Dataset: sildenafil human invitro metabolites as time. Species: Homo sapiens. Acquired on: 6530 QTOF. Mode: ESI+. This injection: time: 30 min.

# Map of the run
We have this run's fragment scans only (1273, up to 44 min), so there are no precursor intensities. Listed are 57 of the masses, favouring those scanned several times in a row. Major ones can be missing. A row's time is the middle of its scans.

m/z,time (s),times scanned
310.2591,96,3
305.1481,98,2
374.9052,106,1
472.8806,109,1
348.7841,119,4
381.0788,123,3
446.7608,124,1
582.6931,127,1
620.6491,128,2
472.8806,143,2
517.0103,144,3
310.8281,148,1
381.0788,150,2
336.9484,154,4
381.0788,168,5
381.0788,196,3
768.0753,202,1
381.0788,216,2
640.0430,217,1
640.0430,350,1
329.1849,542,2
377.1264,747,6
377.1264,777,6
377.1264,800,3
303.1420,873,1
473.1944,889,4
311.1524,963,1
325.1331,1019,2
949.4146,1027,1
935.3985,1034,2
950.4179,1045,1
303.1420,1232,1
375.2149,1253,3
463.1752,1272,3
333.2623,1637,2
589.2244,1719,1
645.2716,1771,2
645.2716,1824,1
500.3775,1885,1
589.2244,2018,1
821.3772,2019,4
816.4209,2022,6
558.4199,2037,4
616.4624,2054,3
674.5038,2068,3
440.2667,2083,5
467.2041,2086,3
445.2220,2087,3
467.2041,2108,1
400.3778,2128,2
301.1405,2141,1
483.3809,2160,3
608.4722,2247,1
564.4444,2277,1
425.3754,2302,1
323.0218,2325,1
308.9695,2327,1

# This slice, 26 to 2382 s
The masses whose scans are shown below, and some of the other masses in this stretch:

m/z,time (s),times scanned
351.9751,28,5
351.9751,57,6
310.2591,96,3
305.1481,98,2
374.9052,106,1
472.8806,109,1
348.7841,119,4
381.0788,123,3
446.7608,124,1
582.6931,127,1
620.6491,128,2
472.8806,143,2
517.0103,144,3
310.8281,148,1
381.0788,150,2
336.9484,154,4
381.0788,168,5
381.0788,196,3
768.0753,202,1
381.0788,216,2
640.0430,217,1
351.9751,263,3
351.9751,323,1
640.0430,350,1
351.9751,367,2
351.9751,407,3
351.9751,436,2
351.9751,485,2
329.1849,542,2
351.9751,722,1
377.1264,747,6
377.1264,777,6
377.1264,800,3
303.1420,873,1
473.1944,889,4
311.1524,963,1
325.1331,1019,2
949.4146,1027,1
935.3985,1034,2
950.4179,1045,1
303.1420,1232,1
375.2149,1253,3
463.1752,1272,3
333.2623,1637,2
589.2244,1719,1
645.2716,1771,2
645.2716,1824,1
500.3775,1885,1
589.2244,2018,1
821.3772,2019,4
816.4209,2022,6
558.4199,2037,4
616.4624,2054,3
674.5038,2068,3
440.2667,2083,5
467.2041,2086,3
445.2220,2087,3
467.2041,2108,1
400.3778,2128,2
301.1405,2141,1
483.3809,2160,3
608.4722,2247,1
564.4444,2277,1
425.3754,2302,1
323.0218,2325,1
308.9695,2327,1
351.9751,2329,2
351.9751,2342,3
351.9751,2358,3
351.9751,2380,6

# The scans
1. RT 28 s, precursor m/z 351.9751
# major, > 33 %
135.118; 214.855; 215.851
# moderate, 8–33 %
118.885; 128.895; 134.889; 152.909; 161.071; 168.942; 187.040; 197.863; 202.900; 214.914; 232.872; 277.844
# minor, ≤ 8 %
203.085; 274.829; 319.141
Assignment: Likely inorganic or metal-containing ion. (p = 0.65)

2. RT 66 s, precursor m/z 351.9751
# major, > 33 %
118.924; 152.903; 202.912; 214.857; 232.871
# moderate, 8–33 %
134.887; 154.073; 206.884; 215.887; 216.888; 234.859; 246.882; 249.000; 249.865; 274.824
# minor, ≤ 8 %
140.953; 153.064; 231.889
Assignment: Likely inorganic or metal-containing ion. (p = 0.65)

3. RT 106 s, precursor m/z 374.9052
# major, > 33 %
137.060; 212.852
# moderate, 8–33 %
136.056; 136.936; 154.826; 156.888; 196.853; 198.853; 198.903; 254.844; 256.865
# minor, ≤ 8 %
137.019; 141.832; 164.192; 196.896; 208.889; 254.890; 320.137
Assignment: Likely inorganic or metal-containing ion. (p = 0.65)

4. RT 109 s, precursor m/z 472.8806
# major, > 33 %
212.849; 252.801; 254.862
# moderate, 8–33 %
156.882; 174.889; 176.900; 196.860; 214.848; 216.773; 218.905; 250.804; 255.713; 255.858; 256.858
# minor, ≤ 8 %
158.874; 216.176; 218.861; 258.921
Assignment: Likely inorganic or metal-containing ion. (p = 0.65)

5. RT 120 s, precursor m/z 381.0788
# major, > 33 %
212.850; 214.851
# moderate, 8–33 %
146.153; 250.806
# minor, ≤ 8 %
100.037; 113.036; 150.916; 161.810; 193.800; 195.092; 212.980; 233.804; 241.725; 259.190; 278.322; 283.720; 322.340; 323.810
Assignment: Likely inorganic or metal-containing ion. (p = 0.80)

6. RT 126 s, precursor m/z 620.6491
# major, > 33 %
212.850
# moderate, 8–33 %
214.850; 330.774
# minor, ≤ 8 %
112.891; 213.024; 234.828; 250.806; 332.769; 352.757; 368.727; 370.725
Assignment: Likely inorganic or metal-containing ion. (p = 0.80)

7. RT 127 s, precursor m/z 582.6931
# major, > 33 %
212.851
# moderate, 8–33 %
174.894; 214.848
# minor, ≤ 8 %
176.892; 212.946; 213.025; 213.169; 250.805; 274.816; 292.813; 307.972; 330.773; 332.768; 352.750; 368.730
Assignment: Likely inorganic or metal-containing ion. (p = 0.80)

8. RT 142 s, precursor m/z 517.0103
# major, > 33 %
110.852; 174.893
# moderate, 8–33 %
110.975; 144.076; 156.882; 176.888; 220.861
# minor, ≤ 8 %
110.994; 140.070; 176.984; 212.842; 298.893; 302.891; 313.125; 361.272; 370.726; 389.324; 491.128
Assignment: Likely inorganic or metal-containing ion. (p = 0.65)

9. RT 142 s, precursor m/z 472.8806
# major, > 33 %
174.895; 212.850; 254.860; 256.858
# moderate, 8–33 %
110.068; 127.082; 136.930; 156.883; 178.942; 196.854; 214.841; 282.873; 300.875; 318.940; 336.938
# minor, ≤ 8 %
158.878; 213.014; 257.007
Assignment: Likely inorganic or metal-containing ion. (p = 0.65)

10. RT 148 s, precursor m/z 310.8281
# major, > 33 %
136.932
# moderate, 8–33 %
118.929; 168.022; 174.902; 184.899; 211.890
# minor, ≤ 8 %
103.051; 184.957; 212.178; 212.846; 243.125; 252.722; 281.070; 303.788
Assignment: Likely inorganic or metal-containing ion. (p = 0.65)

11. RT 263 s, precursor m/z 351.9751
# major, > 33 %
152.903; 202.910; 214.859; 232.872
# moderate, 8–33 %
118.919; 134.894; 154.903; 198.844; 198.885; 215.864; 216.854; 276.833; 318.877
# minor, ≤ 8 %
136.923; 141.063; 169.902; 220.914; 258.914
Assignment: Likely inorganic or metal-containing ion. (p = 0.80)

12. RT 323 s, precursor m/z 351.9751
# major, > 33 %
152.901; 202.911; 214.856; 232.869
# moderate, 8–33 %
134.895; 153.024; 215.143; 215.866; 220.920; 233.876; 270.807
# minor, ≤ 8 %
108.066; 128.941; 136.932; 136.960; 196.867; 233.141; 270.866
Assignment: Likely inorganic or metal-containing ion. (p = 0.80)

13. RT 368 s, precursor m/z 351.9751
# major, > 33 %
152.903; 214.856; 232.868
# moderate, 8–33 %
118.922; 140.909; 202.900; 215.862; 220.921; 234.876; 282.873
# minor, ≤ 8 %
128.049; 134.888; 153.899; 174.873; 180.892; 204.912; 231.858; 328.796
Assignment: Likely inorganic or metal-containing ion. (p = 0.80)

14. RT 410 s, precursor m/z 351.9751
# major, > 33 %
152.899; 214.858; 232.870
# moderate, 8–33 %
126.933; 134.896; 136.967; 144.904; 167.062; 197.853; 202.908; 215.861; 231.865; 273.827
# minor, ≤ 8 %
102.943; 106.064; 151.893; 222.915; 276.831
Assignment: Likely inorganic or metal-containing ion. (p = 0.80)

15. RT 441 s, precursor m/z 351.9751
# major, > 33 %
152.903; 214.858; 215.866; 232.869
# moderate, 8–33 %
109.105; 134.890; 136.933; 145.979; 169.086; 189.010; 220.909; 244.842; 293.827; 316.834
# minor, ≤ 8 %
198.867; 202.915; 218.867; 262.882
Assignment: Likely inorganic or metal-containing ion. (p = 0.80)

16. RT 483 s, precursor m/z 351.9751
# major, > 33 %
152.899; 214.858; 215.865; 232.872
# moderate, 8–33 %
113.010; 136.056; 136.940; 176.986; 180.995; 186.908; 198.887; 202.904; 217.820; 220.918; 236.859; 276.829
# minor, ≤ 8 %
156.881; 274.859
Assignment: Likely inorganic or metal-containing ion. (p = 0.80)

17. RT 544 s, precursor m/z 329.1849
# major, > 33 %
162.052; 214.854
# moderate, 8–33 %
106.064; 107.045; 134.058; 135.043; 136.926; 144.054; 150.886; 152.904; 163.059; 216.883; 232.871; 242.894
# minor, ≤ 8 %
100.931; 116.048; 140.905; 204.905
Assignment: Ion formula C19H25N2O3+; adduct and structure open. Some main peaks are unassigned, so the spectrum may be mixed.

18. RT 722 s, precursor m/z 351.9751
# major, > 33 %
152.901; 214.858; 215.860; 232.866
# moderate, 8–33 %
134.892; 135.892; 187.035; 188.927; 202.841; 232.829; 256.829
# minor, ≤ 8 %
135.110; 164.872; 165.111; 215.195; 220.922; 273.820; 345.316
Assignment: Likely inorganic or metal-containing ion. (p = 0.80)

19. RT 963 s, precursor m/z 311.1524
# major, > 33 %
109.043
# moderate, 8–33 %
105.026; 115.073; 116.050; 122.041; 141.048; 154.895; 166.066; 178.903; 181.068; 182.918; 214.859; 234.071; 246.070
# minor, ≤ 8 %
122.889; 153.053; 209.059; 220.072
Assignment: Ion formula C19H20FN2O+; adduct and structure open. Some main peaks are unassigned, so the spectrum may be mixed.

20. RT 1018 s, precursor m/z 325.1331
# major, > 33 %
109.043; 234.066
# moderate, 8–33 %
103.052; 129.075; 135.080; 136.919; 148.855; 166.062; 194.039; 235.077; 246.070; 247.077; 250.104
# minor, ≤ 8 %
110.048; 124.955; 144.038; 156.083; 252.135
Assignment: Ion formula probably C19H18FN2O2+. Some main peaks are unassigned, so the spectrum may be mixed.

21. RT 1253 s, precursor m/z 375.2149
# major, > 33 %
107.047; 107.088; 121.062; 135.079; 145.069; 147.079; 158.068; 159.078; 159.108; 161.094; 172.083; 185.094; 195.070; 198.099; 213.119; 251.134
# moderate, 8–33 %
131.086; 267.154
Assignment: Ion formula probably C22H31O5+. Some main peaks are unassigned, so the spectrum may be mixed.

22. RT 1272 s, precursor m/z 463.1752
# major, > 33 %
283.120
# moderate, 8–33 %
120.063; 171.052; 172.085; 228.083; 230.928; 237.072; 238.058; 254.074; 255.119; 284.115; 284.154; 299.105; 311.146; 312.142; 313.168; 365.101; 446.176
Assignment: Ion C20H27N6O5S+, likely [M+H]+ of C20H26N6O5S; structure open. (p = 0.74).
Candidates for C20H26N6O5S [M+H]+, with the chance of each:
  CCCc1nc(C)c2c(=O)[nH]c(-c3cc(S(=O)(=O)NCCNC=O)ccc3OCC)nn12 (in silico) 13%
  other 87%
Annotated peaks:
  171.052: C5H7N4O3+
  228.083: C14H14NS+
  237.072: C8H9N6O3+
  238.058: C8H8N5O4+
  254.074: C14H12N3S+
  284.154: C12H22N5OS+
  311.146: C12H19N6O4+

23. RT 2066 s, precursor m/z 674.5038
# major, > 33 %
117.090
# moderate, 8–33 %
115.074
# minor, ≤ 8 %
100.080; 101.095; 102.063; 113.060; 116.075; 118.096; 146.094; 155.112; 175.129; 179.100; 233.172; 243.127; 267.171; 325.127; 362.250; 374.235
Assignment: [M+NH4]+ of C33H68O12; best candidate, uncertain: PPG (11), CC(O)COC(C)COC(C)COC(C)COC(C)COC(C)COC(C)COC(C)COC(C)COC(C)COC(C)CO. (p = 0.66). Likely class: Organooxygen compounds. A better scan would help confirm this.
Candidates for C33H68O12 [M+NH4]+, with the chance of each:
  PPG (11), CC(O)COC(C)COC(C)COC(C)COC(C)COC(C)COC(C)COC(C)COC(C)COC(C)COC(C)CO 66%
  other 34%
Annotated peaks:
  101.095: C6H13O+
  117.090: C6H13O2+

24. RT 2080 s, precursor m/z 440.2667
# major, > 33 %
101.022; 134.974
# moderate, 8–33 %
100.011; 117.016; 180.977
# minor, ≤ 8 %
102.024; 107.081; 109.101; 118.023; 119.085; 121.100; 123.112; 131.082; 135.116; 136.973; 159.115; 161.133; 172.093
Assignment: Ion formula probably C20H42NO7S+.

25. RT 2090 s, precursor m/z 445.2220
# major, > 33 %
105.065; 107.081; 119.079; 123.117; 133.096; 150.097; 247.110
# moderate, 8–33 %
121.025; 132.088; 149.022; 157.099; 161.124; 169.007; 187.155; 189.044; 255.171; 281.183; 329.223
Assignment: Ion formula probably C25H33O7+. A better scan would help confirm this. Some main peaks are unassigned, so the spectrum may be mixed.

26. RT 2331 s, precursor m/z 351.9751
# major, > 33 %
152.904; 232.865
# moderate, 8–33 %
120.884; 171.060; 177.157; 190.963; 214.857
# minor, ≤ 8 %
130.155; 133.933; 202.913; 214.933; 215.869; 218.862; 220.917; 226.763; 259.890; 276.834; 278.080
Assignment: Likely inorganic or metal-containing ion. (p = 0.80)

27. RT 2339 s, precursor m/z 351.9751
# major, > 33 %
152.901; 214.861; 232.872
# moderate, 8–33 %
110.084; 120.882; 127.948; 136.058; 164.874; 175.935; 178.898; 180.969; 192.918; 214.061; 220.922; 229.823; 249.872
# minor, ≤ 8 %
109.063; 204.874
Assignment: Likely inorganic or metal-containing ion. (p = 0.65)

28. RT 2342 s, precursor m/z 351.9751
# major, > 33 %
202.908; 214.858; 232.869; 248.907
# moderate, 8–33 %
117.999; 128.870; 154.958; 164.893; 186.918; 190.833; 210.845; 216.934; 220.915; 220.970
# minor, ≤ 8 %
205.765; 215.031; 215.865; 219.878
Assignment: Likely inorganic or metal-containing ion. (p = 0.65)

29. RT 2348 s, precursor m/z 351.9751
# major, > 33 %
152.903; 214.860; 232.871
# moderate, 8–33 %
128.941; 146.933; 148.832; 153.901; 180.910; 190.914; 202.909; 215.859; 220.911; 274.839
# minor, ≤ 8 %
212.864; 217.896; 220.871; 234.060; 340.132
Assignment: Likely inorganic or metal-containing ion. (p = 0.65)

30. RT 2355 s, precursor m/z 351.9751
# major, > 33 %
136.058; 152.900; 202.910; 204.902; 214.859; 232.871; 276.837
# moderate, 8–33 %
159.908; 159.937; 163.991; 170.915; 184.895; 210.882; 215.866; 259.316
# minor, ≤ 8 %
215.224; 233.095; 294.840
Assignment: Likely inorganic or metal-containing ion. (p = 0.65)

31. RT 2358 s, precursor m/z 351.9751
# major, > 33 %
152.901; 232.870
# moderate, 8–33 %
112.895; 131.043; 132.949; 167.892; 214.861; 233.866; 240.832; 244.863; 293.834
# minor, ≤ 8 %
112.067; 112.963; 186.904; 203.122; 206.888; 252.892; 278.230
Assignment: Likely inorganic or metal-containing ion. (p = 0.65)

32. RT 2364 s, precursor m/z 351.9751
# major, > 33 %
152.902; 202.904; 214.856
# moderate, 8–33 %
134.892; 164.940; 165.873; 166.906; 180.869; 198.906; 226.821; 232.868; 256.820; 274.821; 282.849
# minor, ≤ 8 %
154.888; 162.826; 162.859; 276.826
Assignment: Likely inorganic or metal-containing ion. (p = 0.65)

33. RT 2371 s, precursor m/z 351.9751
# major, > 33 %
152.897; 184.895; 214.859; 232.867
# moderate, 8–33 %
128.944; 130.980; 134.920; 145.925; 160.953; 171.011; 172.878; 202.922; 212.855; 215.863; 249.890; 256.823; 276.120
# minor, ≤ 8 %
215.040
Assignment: Likely inorganic or metal-containing ion. (p = 0.65)

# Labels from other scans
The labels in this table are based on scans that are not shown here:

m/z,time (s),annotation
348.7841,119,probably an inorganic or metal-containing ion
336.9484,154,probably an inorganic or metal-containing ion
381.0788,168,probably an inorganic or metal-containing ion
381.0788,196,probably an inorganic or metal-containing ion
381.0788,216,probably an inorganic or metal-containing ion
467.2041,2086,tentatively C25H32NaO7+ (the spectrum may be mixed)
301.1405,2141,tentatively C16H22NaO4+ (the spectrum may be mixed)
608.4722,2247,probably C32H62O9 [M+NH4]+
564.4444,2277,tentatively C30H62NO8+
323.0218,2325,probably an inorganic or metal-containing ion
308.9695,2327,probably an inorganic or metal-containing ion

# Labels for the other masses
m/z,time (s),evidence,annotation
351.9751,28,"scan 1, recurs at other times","probably an inorganic or metal-containing ion (perhaps background, or a peak's tail)"
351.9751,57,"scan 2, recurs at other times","probably an inorganic or metal-containing ion (perhaps background, or a peak's tail)"
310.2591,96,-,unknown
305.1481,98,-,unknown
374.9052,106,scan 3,probably an inorganic or metal-containing ion
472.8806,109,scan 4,probably an inorganic or metal-containing ion
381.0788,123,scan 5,probably an inorganic or metal-containing ion
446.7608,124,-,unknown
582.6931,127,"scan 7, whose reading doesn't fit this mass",unknown
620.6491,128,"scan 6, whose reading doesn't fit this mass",unknown
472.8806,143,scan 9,probably an inorganic or metal-containing ion
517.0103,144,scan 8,probably an inorganic or metal-containing ion
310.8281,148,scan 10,probably an inorganic or metal-containing ion
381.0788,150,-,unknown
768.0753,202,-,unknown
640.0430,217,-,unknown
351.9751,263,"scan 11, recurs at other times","probably an inorganic or metal-containing ion (perhaps background, or a peak's tail)"
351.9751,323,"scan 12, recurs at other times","probably an inorganic or metal-containing ion (perhaps background, or a peak's tail)"
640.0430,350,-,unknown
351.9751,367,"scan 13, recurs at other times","probably an inorganic or metal-containing ion (perhaps background, or a peak's tail)"
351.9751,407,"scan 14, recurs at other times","probably an inorganic or metal-containing ion (perhaps background, or a peak's tail)"
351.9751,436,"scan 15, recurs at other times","probably an inorganic or metal-containing ion (perhaps background, or a peak's tail)"
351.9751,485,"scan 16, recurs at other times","probably an inorganic or metal-containing ion (perhaps background, or a peak's tail)"
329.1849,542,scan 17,probably C19H25N2O3+ (the spectrum may be mixed)
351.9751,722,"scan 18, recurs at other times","probably an inorganic or metal-containing ion (perhaps background, or a peak's tail)"
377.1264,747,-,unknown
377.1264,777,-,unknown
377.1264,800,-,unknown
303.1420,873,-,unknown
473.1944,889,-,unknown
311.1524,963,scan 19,probably C19H20FN2O+ (the spectrum may be mixed)
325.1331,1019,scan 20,tentatively C19H18FN2O2+ (the spectrum may be mixed)
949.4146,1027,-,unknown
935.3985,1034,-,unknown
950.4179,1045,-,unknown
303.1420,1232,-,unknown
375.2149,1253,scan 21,tentatively C22H31O5+ (the spectrum may be mixed)
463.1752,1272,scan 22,probably C20H26N6O5S [M+H]+
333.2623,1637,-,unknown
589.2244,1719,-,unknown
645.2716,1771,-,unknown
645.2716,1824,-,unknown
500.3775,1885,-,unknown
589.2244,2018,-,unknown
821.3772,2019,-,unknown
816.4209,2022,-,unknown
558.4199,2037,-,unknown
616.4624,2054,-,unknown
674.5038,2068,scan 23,"tentatively PPG (11), C33H68O12 [M+NH4]+, usually a lab contaminant"
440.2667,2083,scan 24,tentatively C20H42NO7S+
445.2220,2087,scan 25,tentatively C25H33O7+ (the spectrum may be mixed)
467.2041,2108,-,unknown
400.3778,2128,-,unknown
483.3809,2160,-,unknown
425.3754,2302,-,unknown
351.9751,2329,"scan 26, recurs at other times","probably an inorganic or metal-containing ion (perhaps background, or a peak's tail)"
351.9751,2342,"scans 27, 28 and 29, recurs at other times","probably an inorganic or metal-containing ion (perhaps background, or a peak's tail)"
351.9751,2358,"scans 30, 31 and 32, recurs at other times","probably an inorganic or metal-containing ion (perhaps background, or a peak's tail)"
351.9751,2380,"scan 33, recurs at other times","probably an inorganic or metal-containing ion (perhaps background, or a peak's tail)"